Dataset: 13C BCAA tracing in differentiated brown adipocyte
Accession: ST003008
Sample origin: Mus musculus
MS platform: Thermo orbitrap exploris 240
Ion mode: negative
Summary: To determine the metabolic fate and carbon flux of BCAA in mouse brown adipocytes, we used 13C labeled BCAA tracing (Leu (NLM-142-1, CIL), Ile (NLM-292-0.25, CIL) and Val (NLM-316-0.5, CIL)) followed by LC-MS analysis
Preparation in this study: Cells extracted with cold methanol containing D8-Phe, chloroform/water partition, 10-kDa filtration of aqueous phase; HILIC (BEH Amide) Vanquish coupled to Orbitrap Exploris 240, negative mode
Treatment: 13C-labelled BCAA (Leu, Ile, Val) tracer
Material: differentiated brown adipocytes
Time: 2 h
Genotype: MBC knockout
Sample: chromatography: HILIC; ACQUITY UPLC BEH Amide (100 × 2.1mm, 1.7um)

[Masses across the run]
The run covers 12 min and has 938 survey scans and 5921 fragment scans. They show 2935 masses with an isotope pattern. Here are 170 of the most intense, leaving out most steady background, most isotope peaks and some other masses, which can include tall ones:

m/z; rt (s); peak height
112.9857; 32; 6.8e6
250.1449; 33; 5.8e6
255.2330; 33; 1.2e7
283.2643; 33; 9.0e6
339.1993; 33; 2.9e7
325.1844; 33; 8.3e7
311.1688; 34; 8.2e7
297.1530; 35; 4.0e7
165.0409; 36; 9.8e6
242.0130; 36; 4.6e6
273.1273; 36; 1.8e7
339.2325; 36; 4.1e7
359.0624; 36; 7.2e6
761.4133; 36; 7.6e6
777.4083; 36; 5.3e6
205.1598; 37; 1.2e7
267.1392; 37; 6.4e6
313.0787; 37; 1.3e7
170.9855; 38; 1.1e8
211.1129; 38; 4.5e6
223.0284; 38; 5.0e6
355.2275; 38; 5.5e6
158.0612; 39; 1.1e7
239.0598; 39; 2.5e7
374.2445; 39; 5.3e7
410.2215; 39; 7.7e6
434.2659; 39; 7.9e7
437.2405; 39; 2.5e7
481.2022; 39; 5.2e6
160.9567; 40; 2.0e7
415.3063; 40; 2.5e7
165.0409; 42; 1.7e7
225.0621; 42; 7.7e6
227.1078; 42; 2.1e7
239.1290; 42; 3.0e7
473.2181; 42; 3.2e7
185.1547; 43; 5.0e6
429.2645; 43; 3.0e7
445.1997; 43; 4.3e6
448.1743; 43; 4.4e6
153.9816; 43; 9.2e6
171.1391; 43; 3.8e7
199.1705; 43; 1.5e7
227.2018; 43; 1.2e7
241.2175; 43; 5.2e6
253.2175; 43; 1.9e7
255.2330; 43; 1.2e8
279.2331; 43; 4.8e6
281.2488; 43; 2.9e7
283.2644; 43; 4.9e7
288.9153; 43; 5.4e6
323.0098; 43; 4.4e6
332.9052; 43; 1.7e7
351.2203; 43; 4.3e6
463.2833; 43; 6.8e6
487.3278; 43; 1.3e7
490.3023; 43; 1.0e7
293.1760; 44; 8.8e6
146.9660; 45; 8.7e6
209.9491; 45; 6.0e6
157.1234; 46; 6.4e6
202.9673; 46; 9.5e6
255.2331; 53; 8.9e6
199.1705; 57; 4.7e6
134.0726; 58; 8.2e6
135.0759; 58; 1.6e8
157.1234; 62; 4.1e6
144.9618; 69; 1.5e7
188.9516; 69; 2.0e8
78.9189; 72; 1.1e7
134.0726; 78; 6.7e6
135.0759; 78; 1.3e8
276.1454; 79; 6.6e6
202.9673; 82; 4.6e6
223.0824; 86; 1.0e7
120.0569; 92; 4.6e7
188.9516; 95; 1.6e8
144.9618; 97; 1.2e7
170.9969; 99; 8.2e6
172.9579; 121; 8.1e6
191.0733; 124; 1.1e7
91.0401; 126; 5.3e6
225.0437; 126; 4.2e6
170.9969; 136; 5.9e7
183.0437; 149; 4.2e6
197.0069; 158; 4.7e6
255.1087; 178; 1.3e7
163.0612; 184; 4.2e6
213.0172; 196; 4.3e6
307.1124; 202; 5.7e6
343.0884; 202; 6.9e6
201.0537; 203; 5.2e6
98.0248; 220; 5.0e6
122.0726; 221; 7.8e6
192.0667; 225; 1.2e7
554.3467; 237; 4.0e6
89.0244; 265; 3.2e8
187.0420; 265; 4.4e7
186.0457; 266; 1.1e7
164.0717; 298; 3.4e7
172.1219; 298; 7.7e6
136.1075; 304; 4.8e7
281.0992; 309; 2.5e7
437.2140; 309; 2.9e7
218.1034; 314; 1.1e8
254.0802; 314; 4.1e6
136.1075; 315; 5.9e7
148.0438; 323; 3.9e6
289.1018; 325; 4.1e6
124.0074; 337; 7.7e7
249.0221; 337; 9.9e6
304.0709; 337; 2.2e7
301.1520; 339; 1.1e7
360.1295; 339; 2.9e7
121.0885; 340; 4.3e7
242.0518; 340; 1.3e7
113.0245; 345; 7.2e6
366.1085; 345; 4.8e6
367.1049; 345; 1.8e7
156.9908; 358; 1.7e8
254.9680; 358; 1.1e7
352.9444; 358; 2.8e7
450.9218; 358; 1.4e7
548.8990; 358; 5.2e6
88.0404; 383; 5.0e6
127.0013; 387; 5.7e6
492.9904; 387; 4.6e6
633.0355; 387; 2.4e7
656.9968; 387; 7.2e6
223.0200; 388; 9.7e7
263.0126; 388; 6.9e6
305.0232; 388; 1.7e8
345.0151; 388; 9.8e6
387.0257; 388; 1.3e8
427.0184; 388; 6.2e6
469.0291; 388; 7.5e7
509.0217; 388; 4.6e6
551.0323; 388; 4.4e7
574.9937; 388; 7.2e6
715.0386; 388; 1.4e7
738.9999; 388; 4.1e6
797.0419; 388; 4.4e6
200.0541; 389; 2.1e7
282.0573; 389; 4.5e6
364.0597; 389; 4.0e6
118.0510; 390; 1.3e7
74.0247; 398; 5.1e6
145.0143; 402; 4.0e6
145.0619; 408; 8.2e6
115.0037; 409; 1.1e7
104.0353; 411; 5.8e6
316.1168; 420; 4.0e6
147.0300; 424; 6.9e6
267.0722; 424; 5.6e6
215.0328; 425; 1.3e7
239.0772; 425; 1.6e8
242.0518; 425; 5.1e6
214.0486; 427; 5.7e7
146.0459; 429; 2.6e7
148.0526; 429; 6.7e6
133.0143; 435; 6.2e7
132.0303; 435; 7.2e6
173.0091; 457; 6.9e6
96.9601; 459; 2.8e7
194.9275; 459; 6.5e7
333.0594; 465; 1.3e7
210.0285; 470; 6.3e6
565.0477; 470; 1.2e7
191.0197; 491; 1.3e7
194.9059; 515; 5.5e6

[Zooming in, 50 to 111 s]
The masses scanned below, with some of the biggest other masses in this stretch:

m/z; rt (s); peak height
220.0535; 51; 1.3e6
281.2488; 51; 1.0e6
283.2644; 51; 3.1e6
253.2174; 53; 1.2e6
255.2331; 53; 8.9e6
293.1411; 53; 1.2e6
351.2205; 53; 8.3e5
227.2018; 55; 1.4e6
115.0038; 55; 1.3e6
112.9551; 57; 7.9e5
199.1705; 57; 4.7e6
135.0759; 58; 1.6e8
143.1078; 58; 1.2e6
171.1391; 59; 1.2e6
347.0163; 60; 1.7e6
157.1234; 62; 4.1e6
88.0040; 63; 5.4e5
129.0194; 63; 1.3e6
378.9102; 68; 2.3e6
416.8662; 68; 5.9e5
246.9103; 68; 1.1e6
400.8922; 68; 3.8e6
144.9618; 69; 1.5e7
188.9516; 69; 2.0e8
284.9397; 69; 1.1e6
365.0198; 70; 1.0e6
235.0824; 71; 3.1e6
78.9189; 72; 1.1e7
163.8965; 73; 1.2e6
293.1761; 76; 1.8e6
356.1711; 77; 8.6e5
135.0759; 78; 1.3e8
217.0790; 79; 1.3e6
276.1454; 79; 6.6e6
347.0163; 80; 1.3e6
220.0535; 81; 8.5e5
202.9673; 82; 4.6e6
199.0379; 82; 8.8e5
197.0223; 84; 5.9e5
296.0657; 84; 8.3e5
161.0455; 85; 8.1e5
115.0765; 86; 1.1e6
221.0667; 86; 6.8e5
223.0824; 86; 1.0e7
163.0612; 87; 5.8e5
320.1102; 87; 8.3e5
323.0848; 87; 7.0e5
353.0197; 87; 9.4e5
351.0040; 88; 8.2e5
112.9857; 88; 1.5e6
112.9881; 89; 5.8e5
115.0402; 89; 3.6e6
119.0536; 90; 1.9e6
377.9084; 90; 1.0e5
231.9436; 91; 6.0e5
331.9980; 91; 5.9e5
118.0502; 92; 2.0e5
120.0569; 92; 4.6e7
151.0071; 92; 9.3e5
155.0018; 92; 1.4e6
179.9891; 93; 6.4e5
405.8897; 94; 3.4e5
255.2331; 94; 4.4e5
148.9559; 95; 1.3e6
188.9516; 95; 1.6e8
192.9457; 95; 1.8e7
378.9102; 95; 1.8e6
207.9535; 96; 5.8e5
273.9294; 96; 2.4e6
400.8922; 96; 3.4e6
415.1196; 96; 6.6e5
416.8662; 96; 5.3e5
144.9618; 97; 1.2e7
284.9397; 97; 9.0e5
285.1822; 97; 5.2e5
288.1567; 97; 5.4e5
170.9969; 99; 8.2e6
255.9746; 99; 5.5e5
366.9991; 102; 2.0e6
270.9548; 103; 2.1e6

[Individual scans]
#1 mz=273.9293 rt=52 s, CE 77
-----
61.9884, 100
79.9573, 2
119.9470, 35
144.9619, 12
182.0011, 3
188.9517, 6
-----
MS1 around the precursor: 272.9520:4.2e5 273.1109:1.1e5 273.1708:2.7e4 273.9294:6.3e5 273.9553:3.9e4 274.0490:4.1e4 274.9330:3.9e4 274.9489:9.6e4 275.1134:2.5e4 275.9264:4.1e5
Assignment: Likely inorganic or metal-containing ion. Confidence 0.80.

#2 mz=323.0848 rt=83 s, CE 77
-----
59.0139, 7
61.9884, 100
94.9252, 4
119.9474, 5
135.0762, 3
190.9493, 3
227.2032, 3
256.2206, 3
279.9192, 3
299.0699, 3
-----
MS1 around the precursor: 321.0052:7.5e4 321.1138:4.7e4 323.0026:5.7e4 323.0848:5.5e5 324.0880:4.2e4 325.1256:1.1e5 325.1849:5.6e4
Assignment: Small ions: 59.0139 C2H3O2-. Tentative formulas, best first: C9H15N4O9-, score 0.14.

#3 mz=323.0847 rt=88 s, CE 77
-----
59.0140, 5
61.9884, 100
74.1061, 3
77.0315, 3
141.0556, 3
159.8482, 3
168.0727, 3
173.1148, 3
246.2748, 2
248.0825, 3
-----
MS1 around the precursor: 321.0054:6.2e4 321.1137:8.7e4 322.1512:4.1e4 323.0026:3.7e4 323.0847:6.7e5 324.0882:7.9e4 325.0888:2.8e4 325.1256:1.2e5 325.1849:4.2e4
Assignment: Tentative formulas, best first: C9H15N4O9-, score 0.47.

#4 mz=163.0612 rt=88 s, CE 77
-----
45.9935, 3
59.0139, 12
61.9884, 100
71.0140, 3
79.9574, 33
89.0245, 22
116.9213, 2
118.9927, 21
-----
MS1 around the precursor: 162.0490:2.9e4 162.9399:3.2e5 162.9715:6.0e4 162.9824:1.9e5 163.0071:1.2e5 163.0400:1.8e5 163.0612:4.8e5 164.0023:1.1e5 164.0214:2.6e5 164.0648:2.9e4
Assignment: Ion formula C6H11O5-; adduct and structure open. Much of the strong signal is not assigned to this ion. The spectrum may be mixed.

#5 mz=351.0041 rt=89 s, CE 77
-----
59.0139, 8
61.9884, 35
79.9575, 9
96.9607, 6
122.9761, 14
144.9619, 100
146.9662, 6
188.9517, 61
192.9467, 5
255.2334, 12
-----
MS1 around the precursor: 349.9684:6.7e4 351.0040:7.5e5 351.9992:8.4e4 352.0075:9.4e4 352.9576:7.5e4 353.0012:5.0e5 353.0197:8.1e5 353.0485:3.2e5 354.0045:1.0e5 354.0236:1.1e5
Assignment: Best ion formula, uncertain: C13H13Cl2O7-. Confidence 0.58.
Annotated peaks: 192.9467: C6H3Cl2O3- | 188.9517: C7H3Cl2O2- | 144.9619: C6H3Cl2- | 59.0139: C2H3O2-

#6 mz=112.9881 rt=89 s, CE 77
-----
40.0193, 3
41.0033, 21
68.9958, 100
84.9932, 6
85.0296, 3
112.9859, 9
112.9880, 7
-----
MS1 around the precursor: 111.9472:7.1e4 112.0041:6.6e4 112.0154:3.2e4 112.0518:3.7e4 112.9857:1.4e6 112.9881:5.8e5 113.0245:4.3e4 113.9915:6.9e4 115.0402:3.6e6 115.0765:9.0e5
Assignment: Likely formula C4H2O4 ([M-H]-, ion C4HO4-).

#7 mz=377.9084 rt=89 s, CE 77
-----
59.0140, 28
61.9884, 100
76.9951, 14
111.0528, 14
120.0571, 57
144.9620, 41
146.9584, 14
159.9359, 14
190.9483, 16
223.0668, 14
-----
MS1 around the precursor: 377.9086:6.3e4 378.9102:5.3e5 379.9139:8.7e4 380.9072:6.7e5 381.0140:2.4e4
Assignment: Likely inorganic or metal-containing ion. This scan alone may not settle the call. Confidence 0.78.

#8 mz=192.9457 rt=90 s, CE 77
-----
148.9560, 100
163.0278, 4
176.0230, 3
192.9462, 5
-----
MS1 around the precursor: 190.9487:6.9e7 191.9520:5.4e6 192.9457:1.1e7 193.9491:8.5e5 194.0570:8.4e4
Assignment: Likely inorganic or metal-containing ion. This scan alone may not settle the call. Confidence 0.78.

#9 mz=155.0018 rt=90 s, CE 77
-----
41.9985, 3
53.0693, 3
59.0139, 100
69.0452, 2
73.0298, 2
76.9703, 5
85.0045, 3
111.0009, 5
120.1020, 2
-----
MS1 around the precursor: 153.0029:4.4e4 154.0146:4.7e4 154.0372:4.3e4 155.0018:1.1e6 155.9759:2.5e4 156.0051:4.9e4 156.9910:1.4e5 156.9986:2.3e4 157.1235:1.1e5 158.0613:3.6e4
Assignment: Best ion formula, uncertain: C3H7O5S-. This scan alone may not settle the call. Confidence 0.75.
Annotated peaks: 76.9703: CHO2S- (loss of C2H6O3) | 59.0139: C2H3O2- (loss of CH4O3S)

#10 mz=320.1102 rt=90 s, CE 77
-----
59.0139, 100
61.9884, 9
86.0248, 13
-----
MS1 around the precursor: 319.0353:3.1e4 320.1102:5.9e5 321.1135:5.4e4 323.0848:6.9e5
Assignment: Tentative formulas, best first: C11H18N3O8-, score 0.88. The first would be C11H19N3O8 as [M-H]-. Assuming C11H18N3O8-: peaks explained: 86.0248 C3H4NO2-, 59.0139 C2H3O2-.

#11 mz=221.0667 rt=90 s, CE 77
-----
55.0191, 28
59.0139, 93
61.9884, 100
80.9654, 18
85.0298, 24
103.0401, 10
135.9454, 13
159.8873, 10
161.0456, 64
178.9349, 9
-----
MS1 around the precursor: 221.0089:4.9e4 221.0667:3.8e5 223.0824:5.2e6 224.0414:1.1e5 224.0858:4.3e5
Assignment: Ion formula C8H13O7-; adduct and structure open. Confidence 0.99.
Annotated peaks: 161.0456: C6H9O5- (loss of C2H4O2) | 103.0401: C4H7O3- | 85.0298: C4H5O2- | 59.0139: C2H3O2- | 55.0191: C3H3O-

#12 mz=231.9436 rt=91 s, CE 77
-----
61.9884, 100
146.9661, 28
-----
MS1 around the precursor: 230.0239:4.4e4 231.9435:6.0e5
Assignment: Likely salt cluster ion: N3O9Na2-. Confidence 0.97.

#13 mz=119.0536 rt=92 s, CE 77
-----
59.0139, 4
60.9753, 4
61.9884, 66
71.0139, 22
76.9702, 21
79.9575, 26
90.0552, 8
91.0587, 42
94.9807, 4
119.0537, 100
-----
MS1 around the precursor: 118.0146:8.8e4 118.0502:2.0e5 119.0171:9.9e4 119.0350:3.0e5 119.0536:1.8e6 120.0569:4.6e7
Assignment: Losses from the precursor: CO to 91.0587.

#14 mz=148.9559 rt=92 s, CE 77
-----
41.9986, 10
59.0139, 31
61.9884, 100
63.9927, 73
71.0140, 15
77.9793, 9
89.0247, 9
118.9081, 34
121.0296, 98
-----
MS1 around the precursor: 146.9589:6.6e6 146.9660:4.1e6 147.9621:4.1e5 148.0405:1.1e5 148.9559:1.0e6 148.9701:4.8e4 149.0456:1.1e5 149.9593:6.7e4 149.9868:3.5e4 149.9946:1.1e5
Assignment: Unassigned.

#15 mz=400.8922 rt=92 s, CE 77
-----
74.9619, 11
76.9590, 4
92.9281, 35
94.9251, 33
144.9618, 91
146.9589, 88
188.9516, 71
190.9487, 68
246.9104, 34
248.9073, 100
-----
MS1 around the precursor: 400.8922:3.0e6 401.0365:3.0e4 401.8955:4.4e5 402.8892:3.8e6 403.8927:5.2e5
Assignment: Likely inorganic or metal-containing ion. Confidence 0.80.

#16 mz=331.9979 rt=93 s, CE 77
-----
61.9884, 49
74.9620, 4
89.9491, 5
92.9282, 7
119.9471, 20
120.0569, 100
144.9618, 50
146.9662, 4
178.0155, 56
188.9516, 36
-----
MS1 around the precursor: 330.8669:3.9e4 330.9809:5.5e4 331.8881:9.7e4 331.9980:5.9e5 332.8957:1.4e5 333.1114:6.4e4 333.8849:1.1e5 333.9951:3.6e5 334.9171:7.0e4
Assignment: Likely metal adduct ion. Confidence 0.51.

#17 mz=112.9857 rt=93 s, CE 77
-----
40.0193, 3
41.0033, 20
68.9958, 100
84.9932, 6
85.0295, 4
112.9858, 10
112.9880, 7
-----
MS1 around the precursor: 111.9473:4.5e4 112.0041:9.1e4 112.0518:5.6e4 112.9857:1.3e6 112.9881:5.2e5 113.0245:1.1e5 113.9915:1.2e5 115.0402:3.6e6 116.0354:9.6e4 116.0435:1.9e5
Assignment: [M-H]- of C2HF3O2, probably Trifluoroacetic acid, O=C(O)C(F)(F)F. Confidence 0.81. Likely class: Carboxylic acids and derivatives.
Ranked candidates for C2HF3O2 [M-H]-: Trifluoroacetic acid, O=C(O)C(F)(F)F: 0.81 | not listed: 0.19
Annotated peaks: 112.9858: C2F3O2- precursor | 68.9958: CF3- (loss of CO2)

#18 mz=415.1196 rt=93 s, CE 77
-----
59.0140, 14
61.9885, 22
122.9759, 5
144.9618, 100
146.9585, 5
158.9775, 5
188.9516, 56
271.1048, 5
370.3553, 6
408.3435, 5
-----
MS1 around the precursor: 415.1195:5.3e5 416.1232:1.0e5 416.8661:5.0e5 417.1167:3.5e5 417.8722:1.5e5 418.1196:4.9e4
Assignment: Tentative formulas, best first: C19H25Cl2N2O4-, score 0.61. Assuming C19H25Cl2N2O4-: assigned ions: 188.9516 C7H3Cl2O2-, 158.9775 C7H5Cl2-, 144.9618 C6H3Cl2-, 59.0140 C2H3O2-.

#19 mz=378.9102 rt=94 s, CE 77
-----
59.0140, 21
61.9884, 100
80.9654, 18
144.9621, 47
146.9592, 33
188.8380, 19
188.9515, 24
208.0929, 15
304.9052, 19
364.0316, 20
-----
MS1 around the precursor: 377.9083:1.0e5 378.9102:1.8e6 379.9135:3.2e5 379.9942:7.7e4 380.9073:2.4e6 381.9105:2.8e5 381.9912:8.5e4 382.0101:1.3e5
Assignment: Likely inorganic or metal-containing ion. Confidence 0.80.

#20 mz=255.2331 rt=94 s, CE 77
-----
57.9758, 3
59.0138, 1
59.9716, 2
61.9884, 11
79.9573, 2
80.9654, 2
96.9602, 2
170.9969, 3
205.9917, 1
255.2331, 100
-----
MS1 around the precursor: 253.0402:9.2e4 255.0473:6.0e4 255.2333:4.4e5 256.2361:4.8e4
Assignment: Ion formula C16H31O2-; adduct and structure open.

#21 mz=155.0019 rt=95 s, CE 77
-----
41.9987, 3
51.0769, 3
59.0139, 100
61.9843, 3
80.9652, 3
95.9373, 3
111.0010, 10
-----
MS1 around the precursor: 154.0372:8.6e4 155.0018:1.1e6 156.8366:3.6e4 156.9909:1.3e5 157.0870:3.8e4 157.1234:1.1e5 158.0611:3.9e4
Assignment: Best ion formula, uncertain: C3H7O5S-. This scan alone may not settle the call. Confidence 0.87.
Annotated peaks: 59.0139: C2H3O2- (loss of CH4O3S)

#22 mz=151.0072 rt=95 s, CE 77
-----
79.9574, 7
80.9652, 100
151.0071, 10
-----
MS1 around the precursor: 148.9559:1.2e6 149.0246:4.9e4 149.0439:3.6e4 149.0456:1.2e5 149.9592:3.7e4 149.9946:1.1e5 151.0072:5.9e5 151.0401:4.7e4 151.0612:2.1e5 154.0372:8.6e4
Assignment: [M-H]- of C4H8O4S, probably 3-oxobutane-1-sulfonic acid, CC(=O)CCS(=O)(=O)O. Confidence 0.76. Likely class: Organic sulfonic acids and derivatives.
Ranked candidates for C4H8O4S [M-H]-: 3-oxobutane-1-sulfonic acid, CC(=O)CCS(=O)(=O)O: 0.76 | not listed: 0.24
Annotated peaks: 151.0071: C4H7O4S- precursor | 80.9652: HO3S- (loss of C4H6O)

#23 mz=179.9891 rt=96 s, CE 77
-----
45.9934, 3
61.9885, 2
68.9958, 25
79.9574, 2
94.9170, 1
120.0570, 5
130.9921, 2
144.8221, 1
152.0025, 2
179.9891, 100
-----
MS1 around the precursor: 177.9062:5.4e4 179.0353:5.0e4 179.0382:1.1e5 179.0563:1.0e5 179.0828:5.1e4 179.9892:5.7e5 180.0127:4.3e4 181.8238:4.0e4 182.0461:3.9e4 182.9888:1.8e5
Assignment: Tentatively N-(1,1,1,3,3,3-hexafluoropropan-2-ylidene)hydroxylamine, ON=C(C(F)(F)F)C(F)(F)F (C3HF6NO, [M-H]-). This scan alone may not settle the call. Confidence 0.68.
Ranked candidates for C3HF6NO [M-H]-: N-(1,1,1,3,3,3-hexafluoropropan-2-ylidene)hydroxylamine, ON=C(C(F)(F)F)C(F)(F)F: 0.68 | not listed: 0.32
Annotated peaks: 179.9891: C3F6NO- precursor | 130.9921: C3F5- (loss of FNO) | 68.9958: CF3-

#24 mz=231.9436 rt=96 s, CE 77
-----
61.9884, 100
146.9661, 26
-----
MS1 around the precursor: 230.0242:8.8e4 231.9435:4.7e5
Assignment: Likely inorganic or metal-containing ion. Confidence 0.80.

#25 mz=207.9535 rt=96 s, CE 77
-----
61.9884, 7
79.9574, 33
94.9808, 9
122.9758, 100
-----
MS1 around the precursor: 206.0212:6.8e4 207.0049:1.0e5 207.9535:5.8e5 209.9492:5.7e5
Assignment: Likely inorganic or metal-containing ion. Confidence 0.80.

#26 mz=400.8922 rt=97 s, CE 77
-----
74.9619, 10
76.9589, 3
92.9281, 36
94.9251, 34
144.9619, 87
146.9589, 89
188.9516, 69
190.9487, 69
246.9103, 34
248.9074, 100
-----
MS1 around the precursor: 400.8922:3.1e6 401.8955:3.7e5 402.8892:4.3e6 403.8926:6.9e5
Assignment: Likely inorganic or metal-containing ion. Confidence 0.80.

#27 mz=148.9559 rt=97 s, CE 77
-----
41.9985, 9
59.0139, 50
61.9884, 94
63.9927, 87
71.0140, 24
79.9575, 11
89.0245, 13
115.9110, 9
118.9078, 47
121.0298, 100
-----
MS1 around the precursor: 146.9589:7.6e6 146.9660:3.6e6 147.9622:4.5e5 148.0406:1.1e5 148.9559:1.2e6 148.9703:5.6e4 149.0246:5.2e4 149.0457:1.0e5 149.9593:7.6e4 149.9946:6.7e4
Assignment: Unassigned.

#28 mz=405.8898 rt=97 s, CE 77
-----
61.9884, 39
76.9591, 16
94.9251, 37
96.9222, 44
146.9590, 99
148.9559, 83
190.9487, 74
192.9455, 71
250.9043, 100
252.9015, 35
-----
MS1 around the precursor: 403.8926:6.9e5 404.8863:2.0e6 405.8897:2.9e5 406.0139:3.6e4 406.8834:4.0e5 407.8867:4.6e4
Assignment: Likely inorganic or metal-containing ion. Confidence 0.80.

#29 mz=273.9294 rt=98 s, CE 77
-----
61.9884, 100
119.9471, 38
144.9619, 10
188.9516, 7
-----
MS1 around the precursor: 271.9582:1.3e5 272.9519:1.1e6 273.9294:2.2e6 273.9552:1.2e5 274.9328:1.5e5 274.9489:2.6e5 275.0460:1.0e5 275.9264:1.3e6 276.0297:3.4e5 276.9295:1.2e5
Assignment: Likely inorganic or metal-containing ion. Confidence 0.80.

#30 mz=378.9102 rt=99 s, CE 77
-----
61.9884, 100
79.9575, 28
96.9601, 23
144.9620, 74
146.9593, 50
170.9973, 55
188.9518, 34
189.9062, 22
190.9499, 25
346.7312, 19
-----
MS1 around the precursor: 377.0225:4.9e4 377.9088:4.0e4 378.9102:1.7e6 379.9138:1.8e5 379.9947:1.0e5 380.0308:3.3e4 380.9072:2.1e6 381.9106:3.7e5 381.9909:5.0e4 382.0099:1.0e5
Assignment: Likely inorganic or metal-containing ion. Confidence 0.80.

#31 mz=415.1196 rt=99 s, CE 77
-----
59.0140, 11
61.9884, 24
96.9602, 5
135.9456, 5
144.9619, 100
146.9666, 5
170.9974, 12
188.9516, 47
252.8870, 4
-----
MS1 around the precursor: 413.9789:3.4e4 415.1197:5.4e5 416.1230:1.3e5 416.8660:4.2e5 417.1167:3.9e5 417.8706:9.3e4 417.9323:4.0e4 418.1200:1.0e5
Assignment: Tentative formulas, best first: C19H25Cl2N2O4-, score 0.54. Assuming C19H25Cl2N2O4-: peaks explained: 188.9516 C7H3Cl2O2-, 170.9974 C6H4ClN2O2-, 144.9619 C6H3Cl2-, 59.0140 C2H3O2-.

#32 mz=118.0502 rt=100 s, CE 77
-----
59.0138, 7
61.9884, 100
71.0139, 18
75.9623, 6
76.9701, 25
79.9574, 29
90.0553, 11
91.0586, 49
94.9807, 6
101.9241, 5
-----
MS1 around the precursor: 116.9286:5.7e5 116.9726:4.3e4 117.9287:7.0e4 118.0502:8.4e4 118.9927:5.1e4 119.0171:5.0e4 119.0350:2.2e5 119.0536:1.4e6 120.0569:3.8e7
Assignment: Losses from the precursor: CO to 90.0553, C4H8 to 61.9884. Small ions: 71.0139 C3H3O2-, 59.0138 C2H3O2-.

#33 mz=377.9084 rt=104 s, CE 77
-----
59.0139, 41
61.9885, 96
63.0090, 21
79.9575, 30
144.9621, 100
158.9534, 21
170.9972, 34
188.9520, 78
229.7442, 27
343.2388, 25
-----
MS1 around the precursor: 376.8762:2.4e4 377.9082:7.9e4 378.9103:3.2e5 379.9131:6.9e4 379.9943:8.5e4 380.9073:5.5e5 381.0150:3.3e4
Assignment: Likely inorganic or metal-containing ion. This scan alone may not settle the call. Confidence 0.78.

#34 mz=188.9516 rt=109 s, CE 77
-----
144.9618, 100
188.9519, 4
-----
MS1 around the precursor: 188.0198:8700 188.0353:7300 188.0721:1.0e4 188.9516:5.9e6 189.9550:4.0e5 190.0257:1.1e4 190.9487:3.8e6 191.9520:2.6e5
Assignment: Likely formula C7H4Cl2O2 ([M-H]-, ion C7H3Cl2O2-). This scan alone may not settle the call. Confidence 0.92.
Ranked candidates for C7H4Cl2O2 [M-H]-: 2,4-Dichlorobenzoic acid, O=C(O)c1ccc(Cl)cc1Cl: 0.37 | 3,4-dichlorobenzoic acid, O=C(O)c1ccc(Cl)c(Cl)c1: 0.13 | 2,5-dichlorobenzoic acid, O=C(O)c1cc(Cl)ccc1Cl: 0.11 | not listed: 0.39
Annotated peaks: 188.9519: C7H3Cl2O2- precursor | 144.9618: C6H3Cl2- (loss of CO2)

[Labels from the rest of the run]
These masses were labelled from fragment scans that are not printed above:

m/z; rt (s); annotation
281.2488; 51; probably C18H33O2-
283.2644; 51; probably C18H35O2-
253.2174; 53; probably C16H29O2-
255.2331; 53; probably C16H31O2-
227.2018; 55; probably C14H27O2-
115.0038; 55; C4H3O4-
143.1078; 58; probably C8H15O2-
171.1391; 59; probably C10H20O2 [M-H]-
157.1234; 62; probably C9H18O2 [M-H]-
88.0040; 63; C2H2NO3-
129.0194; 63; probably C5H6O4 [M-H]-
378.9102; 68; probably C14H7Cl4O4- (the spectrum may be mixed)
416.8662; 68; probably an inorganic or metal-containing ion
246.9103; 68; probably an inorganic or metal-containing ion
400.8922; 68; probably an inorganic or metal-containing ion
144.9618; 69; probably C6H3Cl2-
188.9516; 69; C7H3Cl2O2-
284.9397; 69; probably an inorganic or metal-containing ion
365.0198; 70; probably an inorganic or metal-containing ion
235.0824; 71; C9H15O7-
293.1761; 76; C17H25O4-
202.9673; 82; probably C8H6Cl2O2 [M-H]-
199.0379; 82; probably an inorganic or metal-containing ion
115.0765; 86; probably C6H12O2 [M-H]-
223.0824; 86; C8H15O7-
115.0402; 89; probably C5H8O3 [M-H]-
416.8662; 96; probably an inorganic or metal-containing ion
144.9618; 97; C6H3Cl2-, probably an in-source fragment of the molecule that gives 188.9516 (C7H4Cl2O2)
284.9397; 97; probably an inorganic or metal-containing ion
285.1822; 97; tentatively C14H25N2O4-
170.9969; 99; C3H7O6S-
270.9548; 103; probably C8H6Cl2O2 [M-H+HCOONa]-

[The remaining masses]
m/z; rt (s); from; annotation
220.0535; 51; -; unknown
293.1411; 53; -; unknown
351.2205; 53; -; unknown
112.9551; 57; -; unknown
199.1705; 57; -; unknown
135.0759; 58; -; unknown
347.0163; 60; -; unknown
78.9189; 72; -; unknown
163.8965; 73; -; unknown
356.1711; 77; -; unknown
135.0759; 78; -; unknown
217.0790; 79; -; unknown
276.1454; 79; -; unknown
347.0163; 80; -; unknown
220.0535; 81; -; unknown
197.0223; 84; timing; probably [M+Cl]- of the molecule that gives 221.0667 (C6H10O5)
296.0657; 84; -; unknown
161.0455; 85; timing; probably [M+HCOO]- of the molecule that gives 115.0402 (C5H8O3)
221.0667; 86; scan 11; C8H13O7-, which with 197.0223 fits [M+CH3COO]- of C6H10O5
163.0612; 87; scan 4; probably C6H11O5- (the spectrum may be mixed)
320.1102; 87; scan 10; unknown
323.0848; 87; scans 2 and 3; unknown
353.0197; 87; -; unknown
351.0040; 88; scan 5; tentatively C13H13Cl2O7-
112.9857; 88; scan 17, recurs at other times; likely Trifluoroacetic acid, C2HF3O2 [M-H]-, usually a lab contaminant (perhaps background, or a peak's tail)
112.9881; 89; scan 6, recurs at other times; probably C4H2O4 [M-H]- (perhaps background, or a peak's tail)
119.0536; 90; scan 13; unknown
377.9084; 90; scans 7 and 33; probably an inorganic or metal-containing ion
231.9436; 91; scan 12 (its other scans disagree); probably a salt cluster ion
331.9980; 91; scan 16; probably a metal adduct ion
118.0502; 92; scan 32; unknown
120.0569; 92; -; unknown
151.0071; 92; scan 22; likely 3-oxobutane-1-sulfonic acid, C4H8O4S [M-H]-
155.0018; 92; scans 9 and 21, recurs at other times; tentatively C3H7O5S- (perhaps background, or a peak's tail)
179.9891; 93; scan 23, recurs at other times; tentatively N-(1,1,1,3,3,3-hexafluoropropan-2-ylidene)hydroxylamine, C3HF6NO [M-H]- (perhaps background, or a peak's tail)
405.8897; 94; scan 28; probably an inorganic or metal-containing ion
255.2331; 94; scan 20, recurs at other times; probably C16H31O2- (perhaps background, or a peak's tail)
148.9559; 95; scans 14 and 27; unknown
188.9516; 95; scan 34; probably C7H4Cl2O2 [M-H]-
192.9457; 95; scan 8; probably an inorganic or metal-containing ion
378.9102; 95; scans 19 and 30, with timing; probably [2M-H]- of the molecule that gives 188.9516 (C7H4Cl2O2)
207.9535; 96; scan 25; probably an inorganic or metal-containing ion
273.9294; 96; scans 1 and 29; probably an inorganic or metal-containing ion
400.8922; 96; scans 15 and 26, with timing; probably [2M+Na-2H]- of the molecule that gives 188.9516 (C7H4Cl2O2)
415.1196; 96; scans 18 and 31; unknown
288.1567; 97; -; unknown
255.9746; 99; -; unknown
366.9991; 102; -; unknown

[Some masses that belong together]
- At 86 s, 2 masses probably come from one molecule, C6H10O5: 221.0667 [M+CH3COO]- and 197.0223 [M+Cl]-.
- At 89 s, 2 masses probably come from one molecule, C5H8O3: 115.0402 [M-H]- and 161.0455 [M+HCOO]-.
- At 95 s, 4 masses probably come from one molecule, C7H4Cl2O2: 188.9516 [M-H]-, 378.9102 [2M-H]-, 400.8922 [2M+Na-2H]- and 144.9618 fragment.